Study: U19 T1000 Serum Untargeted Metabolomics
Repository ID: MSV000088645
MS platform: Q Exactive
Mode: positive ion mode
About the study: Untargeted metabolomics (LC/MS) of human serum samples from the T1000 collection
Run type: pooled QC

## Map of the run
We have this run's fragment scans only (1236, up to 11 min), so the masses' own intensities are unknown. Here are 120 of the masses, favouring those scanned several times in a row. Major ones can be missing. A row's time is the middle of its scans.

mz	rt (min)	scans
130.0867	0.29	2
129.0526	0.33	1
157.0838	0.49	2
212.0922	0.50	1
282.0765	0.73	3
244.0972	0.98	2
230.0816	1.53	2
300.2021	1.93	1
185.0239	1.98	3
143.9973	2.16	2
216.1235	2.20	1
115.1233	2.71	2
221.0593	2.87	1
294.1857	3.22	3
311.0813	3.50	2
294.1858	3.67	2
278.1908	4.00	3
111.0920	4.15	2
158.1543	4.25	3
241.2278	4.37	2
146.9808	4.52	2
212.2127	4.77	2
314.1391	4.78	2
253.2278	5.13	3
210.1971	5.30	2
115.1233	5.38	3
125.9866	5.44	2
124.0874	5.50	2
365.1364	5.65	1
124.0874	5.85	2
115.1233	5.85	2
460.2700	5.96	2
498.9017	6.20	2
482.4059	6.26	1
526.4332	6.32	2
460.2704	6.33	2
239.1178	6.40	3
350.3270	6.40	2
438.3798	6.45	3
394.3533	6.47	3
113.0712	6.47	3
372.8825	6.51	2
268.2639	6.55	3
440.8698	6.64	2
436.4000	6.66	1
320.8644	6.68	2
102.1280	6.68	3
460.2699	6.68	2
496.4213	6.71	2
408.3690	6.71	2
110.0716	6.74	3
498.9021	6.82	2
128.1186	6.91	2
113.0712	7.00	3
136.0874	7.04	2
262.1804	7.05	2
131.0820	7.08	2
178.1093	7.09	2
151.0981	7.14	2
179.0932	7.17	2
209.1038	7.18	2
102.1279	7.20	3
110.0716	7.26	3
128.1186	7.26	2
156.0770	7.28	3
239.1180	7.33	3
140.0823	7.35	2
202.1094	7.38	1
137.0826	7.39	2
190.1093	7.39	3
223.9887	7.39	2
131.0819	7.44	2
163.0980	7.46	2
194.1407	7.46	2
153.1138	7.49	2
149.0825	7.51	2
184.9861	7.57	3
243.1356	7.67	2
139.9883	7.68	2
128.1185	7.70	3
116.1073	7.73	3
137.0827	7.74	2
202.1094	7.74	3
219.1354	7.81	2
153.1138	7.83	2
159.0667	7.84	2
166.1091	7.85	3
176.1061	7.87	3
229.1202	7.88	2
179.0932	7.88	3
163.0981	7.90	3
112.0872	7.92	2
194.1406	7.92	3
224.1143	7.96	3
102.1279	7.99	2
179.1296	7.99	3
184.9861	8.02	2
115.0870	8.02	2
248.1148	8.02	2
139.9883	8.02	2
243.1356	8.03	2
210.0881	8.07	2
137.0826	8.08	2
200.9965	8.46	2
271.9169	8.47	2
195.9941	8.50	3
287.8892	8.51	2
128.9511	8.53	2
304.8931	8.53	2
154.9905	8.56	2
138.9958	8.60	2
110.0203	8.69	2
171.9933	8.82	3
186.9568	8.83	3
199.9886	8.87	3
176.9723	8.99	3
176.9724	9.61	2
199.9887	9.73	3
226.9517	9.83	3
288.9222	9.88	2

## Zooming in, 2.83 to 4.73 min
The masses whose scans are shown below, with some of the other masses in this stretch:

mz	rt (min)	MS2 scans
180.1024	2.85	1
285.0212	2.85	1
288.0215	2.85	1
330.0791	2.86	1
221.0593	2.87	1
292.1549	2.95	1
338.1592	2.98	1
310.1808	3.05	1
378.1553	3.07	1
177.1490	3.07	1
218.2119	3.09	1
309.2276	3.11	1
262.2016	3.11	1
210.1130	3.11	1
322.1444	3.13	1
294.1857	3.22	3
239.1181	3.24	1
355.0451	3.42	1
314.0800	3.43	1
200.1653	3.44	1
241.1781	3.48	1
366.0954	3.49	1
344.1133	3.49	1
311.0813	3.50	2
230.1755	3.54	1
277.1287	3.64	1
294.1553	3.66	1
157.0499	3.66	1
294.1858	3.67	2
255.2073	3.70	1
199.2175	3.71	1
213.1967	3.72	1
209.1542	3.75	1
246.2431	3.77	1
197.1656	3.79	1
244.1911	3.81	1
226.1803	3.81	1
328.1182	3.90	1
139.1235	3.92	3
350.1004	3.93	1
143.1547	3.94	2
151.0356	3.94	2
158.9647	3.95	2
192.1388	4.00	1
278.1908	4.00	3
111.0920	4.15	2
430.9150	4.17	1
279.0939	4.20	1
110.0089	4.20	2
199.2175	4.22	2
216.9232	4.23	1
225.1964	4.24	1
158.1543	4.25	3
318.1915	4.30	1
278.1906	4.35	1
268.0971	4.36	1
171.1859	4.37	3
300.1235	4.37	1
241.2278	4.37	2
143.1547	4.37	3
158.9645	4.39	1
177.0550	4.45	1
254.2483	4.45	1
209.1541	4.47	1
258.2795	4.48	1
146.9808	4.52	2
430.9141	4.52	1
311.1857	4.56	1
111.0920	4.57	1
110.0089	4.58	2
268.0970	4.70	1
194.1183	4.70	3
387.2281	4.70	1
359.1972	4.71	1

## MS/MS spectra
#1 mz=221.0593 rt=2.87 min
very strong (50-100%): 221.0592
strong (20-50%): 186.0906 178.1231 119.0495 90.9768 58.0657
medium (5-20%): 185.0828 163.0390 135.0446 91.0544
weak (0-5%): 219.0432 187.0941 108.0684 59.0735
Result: Composition C10H10ClN4+; not identified further. This scan alone may not settle the call.

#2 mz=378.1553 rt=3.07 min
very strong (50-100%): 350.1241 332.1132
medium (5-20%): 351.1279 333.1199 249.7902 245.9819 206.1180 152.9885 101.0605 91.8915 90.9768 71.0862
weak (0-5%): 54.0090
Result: Ion formula probably C19H24NO7+. This scan alone may not settle the call. Confidence 0.74.
Assigned peaks:
m/z 350.1241 C17H20NO7+ loss of C2H4
m/z 332.1132 C17H18NO6+ loss of C2H6O
m/z 206.1180 C12H16NO2+ loss of C7H8O5
m/z 101.0605 C5H9O2+
m/z 71.0862 C5H11+

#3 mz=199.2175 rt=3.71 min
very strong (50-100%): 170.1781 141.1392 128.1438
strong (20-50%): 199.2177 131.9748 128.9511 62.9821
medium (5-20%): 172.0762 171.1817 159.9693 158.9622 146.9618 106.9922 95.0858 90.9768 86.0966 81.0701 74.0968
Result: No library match. Tentative formulas, best first: C12H27N2+ 0.18. Low-mass fragments fit 141.1392 C8H17N2+, 128.1438 C8H18N+, 86.0966 C5H12N+, 74.0968 C4H12N+.

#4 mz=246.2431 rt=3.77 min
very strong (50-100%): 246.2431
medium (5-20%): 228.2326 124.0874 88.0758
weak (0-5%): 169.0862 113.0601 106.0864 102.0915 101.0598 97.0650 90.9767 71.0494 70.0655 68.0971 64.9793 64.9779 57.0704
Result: Composition C14H32NO2+; not identified further. Confidence 1.00. Class: Fatty Acyls.
Assigned peaks:
m/z 246.2431 C14H32NO2+ (precursor)
m/z 228.2326 C14H30NO+ loss of H2O
m/z 101.0598 C5H9O2+
m/z 97.0650 C6H9O+
m/z 71.0494 C4H7O+
m/z 57.0704 C4H9+ loss of C10H23NO2

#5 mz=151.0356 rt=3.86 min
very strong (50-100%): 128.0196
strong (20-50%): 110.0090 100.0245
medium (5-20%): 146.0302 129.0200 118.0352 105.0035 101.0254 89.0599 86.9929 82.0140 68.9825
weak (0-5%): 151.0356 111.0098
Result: Reads as magnesium adduct ion (MgC5H7N2O2+). Confidence 0.79.

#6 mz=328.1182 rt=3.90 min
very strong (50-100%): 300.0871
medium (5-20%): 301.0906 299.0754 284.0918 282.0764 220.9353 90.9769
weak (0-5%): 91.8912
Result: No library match. Tentative formulas, best first: C18H18NO5+ 0.75. The first would be C18H17NO5 as [M+H]+. Under C18H18NO5+: fragment formulas: 300.0871 C16H14NO5+, 284.0918 C16H14NO4+, 282.0764 C16H12NO4+. Neutral losses: C2H4 to 300.0871, C2H6O to 282.0764.

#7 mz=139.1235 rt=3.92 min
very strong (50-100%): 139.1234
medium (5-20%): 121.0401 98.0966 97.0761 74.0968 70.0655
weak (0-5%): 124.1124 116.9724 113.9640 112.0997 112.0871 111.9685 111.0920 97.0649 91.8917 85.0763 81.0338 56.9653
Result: Ion formula probably C8H15N2+. The call may need more than this one scan. Confidence 0.73.
Assigned peaks:
m/z 139.1234 C8H15N2+ (precursor)
m/z 111.0920 C6H11N2+ loss of C2H4
m/z 98.0966 C6H12N+ loss of C2H3N
m/z 97.0761 C5H9N2+ loss of C3H6
m/z 85.0763 C4H9N2+ loss of C4H6
m/z 74.0968 C4H12N+ loss of C4H3N
m/z 70.0655 C4H8N+ loss of C4H7N

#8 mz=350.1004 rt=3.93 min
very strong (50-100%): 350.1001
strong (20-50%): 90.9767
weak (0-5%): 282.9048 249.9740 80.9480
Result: Composition C18H17NNaO5+; not identified further. This ion alone may not settle the call.

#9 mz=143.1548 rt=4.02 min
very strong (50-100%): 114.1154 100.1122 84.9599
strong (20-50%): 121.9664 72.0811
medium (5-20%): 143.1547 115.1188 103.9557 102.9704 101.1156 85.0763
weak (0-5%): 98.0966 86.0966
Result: Likely formula C8H18N2 ([M+H]+, ion C8H19N2+). Confidence 0.75.
Assigned peaks:
m/z 143.1547 C8H19N2+ (precursor)
m/z 100.1122 C6H14N+ loss of C2H5N
m/z 98.0966 C6H12N+ loss of C2H7N
m/z 86.0966 C5H12N+ loss of C3H7N
m/z 85.0763 C4H9N2+ loss of C4H10
m/z 72.0811 C4H10N+ loss of C4H9N

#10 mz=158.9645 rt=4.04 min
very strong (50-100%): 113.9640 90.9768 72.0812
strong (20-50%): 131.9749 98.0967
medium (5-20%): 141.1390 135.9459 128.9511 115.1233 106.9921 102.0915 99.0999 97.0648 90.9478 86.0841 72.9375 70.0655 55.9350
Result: Reads as salt cluster ion. This scan alone may not settle the call. Confidence 0.78.

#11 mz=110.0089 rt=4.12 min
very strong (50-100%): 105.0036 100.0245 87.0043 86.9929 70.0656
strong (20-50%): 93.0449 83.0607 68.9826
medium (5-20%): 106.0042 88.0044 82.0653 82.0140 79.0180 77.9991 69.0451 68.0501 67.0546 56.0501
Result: Reads as magnesium adduct ion (MgC3H4NO2+). Confidence 0.78.

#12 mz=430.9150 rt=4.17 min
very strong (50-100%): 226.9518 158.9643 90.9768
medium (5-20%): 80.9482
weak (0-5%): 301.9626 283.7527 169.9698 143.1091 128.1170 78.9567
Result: Reads as salt cluster ion. Confidence 0.84.

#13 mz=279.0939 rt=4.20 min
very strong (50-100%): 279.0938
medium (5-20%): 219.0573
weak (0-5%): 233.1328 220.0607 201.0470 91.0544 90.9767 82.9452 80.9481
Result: Ion formula probably C18H16OP+.

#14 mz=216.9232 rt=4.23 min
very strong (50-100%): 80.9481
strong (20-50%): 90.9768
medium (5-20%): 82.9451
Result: Reads as salt cluster ion (C2O2ClF3Na3+). Confidence 0.97.

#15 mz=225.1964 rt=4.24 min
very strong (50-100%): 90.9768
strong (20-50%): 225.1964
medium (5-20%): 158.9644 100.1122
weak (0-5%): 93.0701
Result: Composition C13H25N2O+; not identified further. This scan alone may not settle the call. Some main peaks are unassigned, so the spectrum may be mixed.

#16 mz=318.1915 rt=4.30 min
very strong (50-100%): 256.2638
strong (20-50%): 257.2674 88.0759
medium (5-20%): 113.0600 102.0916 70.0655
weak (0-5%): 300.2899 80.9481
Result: Ion formula probably C15H28NO6+. The call may need more than this one scan.

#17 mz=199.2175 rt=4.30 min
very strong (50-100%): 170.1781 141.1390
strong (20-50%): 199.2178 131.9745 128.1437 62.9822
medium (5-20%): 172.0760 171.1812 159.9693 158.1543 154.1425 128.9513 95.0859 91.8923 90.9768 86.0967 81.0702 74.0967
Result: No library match. Tentative formulas, best first: C12H27N2+ 0.27. Low-mass fragments fit 141.1390 C8H17N2+, 128.1437 C8H18N+, 86.0967 C5H12N+, 74.0967 C4H12N+.

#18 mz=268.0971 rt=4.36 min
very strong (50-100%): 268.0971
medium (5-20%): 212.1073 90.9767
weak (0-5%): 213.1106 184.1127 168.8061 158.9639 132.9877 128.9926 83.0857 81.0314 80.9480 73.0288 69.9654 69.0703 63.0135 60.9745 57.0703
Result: Composition C16H14NO3+; not identified further. This scan alone may not settle the call.

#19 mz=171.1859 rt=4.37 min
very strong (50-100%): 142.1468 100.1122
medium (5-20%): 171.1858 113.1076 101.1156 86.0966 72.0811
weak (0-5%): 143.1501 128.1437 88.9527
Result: Likely formula C10H22N2 ([M+H]+, ion C10H23N2+). Confidence 0.88.
Candidates for C10H22N2 [M+H]+, with the chance of each:
N,N,N',N'-tetraethylethene-1,2-diamine, CCN(C=CN(CC)CC)CC: 0.17
other: 0.83
Assigned peaks:
m/z 171.1858 C10H23N2+ (precursor)
m/z 128.1437 C8H18N+ loss of C2H5N
m/z 113.1076 C6H13N2+ loss of C4H10
m/z 100.1122 C6H14N+ loss of C4H9N
m/z 86.0966 C5H12N+ loss of C5H11N
m/z 72.0811 C4H10N+ loss of C6H13N

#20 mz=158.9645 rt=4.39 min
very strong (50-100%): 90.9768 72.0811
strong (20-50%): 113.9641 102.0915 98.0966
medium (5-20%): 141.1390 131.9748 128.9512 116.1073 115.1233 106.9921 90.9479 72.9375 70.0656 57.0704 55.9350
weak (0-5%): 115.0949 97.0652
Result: Reads as salt cluster ion. This scan alone may not settle the call. Confidence 0.78.

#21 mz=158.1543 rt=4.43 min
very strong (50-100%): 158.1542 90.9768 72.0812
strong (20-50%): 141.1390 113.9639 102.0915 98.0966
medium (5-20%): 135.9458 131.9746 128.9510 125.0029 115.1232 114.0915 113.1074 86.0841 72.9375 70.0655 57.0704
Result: Likely formula C9H19NO ([M+H]+, ion C9H20NO+). Confidence 0.89.
Candidates for C9H19NO [M+H]+, with the chance of each:
N-(2-methylpropyl)pentanamide, CCCCC(=O)NCC(C)C: 0.11
3-methyl-N-(2-methylpropyl)butanamide, CC(C)CNC(=O)CC(C)C: 0.08
N,N-dibutylformamide, CCCCN(C=O)CCCC: 0.04
other: 0.77
Assigned peaks:
m/z 158.1542 C9H20NO+ (precursor)
m/z 114.0915 C6H12NO+ loss of C3H8
m/z 102.0915 C5H12NO+ loss of C4H8
m/z 98.0966 C6H12N+ loss of C3H8O
m/z 72.0812 C4H10N+ loss of C5H10O
m/z 70.0655 C4H8N+ loss of C5H12O
m/z 57.0704 C4H9+ loss of C5H11NO

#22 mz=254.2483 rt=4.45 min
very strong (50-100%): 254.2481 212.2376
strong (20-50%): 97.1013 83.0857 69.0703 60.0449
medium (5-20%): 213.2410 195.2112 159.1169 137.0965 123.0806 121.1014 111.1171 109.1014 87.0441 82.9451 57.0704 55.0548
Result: Likely formula C16H31NO ([M+H]+, ion C16H32NO+). Confidence 0.78.
Assigned peaks:
m/z 254.2481 C16H32NO+ (precursor)
m/z 212.2376 C14H30N+ loss of C2H2O
m/z 195.2112 C14H27+ loss of C2H5NO
m/z 137.0965 C9H13O+
m/z 123.0806 C8H11O+
m/z 121.1014 C9H13+
m/z 111.1171 C8H15+ loss of C8H17NO
m/z 109.1014 C8H13+ loss of C8H19NO
m/z 97.1013 C7H13+ loss of C9H19NO
m/z 83.0857 C6H11+ loss of C10H21NO
m/z 69.0703 C5H9+ loss of C11H23NO
m/z 60.0449 C2H6NO+ loss of C14H26
m/z 57.0704 C4H9+ loss of C12H23NO
m/z 55.0548 C4H7+ loss of C12H25NO

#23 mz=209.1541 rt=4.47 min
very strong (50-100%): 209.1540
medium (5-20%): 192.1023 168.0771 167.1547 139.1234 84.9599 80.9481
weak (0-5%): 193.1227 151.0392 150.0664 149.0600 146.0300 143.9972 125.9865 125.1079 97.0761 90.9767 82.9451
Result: Ion formula probably C13H21O2+. This ion alone may not settle the call.

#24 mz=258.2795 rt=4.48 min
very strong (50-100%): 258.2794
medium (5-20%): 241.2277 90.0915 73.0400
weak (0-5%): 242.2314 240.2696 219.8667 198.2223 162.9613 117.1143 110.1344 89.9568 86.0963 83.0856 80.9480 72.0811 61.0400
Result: Ion formula probably C16H36NO+.

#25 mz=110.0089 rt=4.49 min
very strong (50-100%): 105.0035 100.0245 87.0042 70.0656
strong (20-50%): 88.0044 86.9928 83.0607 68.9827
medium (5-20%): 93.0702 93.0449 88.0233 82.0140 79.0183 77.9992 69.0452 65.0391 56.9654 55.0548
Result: Reads as magnesium adduct ion (MgC3H4NO2+). Confidence 0.78.

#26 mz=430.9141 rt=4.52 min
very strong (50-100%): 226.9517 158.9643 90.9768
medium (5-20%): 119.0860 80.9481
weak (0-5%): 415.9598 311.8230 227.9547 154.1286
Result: Reads as salt cluster ion. Confidence 0.84.

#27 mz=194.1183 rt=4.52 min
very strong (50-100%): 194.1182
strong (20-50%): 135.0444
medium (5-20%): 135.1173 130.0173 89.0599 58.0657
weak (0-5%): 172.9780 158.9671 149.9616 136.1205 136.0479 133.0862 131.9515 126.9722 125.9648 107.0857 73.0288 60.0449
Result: Ion formula probably C11H16NO2+. Confidence 0.80.
Assigned peaks:
m/z 194.1182 C11H16NO2+ (precursor)
m/z 135.1173 C10H15+ loss of CHNO2
m/z 135.0444 C8H7O2+ loss of C3H9N
m/z 107.0857 C8H11+ loss of C3H5NO2
m/z 73.0288 C3H5O2+ loss of C8H11N
m/z 60.0449 C2H6NO+ loss of C9H10O
m/z 58.0657 C3H8N+ loss of C8H8O2

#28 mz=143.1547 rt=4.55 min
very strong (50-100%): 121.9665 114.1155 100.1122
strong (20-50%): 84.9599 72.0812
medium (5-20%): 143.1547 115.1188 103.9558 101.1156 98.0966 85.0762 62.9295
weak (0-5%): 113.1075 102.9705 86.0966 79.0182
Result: Likely formula C8H18N2 ([M+H]+, ion C8H19N2+). Confidence 0.74.
Assigned peaks:
m/z 143.1547 C8H19N2+ (precursor)
m/z 113.1075 C6H13N2+ loss of C2H6
m/z 100.1122 C6H14N+ loss of C2H5N
m/z 98.0966 C6H12N+ loss of C2H7N
m/z 86.0966 C5H12N+ loss of C3H7N
m/z 85.0762 C4H9N2+ loss of C4H10
m/z 72.0812 C4H10N+ loss of C4H9N

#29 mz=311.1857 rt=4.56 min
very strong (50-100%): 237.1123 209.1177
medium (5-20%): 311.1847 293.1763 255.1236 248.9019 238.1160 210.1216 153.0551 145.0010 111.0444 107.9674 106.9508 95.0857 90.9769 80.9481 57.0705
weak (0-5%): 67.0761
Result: Likely formula C17H26O5 ([M+H]+, ion C17H27O5+). Confidence 0.79.
Assigned peaks:
m/z 311.1847 C17H27O5+ (precursor)
m/z 293.1763 C17H25O4+ loss of H2O
m/z 255.1236 C13H19O5+ loss of C4H8
m/z 237.1123 C13H17O4+ loss of C4H10O
m/z 209.1177 C12H17O3+ loss of C5H10O2
m/z 153.0551 C8H9O3+ loss of C9H18O2
m/z 111.0444 C6H7O2+
m/z 95.0857 C7H11+
m/z 57.0705 C4H9+

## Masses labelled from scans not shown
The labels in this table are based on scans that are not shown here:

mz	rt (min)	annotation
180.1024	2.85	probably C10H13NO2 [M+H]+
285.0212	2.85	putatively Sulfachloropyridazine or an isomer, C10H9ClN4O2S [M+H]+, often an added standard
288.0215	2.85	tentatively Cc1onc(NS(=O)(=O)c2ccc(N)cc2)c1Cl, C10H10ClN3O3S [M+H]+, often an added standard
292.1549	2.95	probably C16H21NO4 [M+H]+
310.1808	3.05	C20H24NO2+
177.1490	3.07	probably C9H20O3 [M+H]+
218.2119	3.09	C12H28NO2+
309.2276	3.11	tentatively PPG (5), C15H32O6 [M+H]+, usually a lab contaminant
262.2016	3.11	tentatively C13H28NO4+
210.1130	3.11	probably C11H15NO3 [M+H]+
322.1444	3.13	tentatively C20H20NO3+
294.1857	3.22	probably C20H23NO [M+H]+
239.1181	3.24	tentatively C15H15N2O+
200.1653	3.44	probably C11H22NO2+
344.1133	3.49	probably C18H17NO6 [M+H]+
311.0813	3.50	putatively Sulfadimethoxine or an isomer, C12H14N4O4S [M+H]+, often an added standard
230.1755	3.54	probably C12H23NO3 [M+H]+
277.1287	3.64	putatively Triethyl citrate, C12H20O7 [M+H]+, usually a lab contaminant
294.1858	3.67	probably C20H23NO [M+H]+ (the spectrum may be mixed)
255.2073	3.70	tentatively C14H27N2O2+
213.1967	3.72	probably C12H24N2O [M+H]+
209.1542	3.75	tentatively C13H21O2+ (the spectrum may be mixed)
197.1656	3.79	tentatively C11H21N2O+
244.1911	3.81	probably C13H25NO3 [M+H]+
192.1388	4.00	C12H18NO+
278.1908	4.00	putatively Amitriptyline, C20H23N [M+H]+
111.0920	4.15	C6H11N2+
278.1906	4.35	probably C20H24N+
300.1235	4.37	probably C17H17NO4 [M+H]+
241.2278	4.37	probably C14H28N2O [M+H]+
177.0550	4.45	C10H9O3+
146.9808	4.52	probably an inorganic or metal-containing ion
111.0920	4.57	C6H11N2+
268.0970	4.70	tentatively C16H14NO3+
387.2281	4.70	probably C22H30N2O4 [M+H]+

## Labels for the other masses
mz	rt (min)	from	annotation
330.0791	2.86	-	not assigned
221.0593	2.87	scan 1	probably C10H10ClN4+
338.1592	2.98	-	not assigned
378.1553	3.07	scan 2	tentatively C19H24NO7+
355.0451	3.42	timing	probably [M+2Na-H]+ of the molecule that gives 311.0813 (putatively Sulfadimethoxine or an isomer), often an added standard
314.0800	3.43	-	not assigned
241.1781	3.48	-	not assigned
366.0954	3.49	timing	probably [M+Na]+ of the molecule that gives 344.1133 (C18H17NO6)
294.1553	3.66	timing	probably [M+NH4]+ of the molecule that gives 277.1287 (putatively Triethyl citrate), usually a lab contaminant
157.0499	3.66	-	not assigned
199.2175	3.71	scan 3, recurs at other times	not assigned (perhaps background, or a peak's tail)
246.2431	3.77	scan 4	C14H32NO2+
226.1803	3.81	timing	probably [M+H-H2O]+ of the molecule that gives 244.1911 (C13H25NO3)
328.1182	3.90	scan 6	not assigned
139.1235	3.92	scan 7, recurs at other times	tentatively C8H15N2+ (perhaps background, or a peak's tail)
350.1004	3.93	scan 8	probably C18H17NNaO5+
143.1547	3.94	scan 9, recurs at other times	probably C8H18N2 [M+H]+ (perhaps background, or a peak's tail)
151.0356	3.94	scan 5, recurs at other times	probably a magnesium adduct ion (perhaps background, or a peak's tail)
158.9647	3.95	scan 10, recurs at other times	probably a salt cluster ion (perhaps background, or a peak's tail)
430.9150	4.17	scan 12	probably a salt cluster ion
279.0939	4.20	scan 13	tentatively C18H16OP+
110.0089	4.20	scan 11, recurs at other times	probably a magnesium adduct ion (perhaps background, or a peak's tail)
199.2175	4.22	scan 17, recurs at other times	not assigned (perhaps background, or a peak's tail)
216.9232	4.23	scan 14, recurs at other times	probably a salt cluster ion (perhaps background, or a peak's tail)
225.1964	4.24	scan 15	probably C13H25N2O+ (the spectrum may be mixed)
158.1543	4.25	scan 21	probably C9H19NO [M+H]+
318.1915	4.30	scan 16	tentatively C15H28NO6+
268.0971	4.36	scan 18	probably C16H14NO3+
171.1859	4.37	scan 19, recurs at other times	probably C10H22N2 [M+H]+ (perhaps background, or a peak's tail)
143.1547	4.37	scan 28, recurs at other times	probably C8H18N2 [M+H]+ (perhaps background, or a peak's tail)
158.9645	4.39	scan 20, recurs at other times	probably a salt cluster ion (perhaps background, or a peak's tail)
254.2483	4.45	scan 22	probably C16H31NO [M+H]+
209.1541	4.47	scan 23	tentatively C13H21O2+
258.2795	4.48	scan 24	tentatively C16H36NO+
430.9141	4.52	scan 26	probably a salt cluster ion
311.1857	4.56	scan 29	probably C17H26O5 [M+H]+
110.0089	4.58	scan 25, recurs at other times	probably a magnesium adduct ion (perhaps background, or a peak's tail)
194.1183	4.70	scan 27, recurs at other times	tentatively C11H16NO2+ (perhaps background, or a peak's tail)
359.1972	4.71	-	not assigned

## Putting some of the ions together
- At 3.49 min, 2 masses probably come from one molecule, C18H17NO6: 344.1133 [M+H]+ and 366.0954 [M+Na]+.
- At 3.50 min, 2 masses probably come from one molecule, putatively Sulfadimethoxine or an isomer (C12H14N4O4S), often an added standard: 311.0813 [M+H]+ and 355.0451 [M+2Na-H]+.
- At 3.64 min, 2 masses probably come from one molecule, putatively Triethyl citrate (C12H20O7), usually a lab contaminant: 277.1287 [M+H]+ and 294.1553 [M+NH4]+.
- At 3.81 min, 2 masses probably come from one molecule, C13H25NO3: 244.1911 [M+H]+ and 226.1803 [M+H-H2O]+.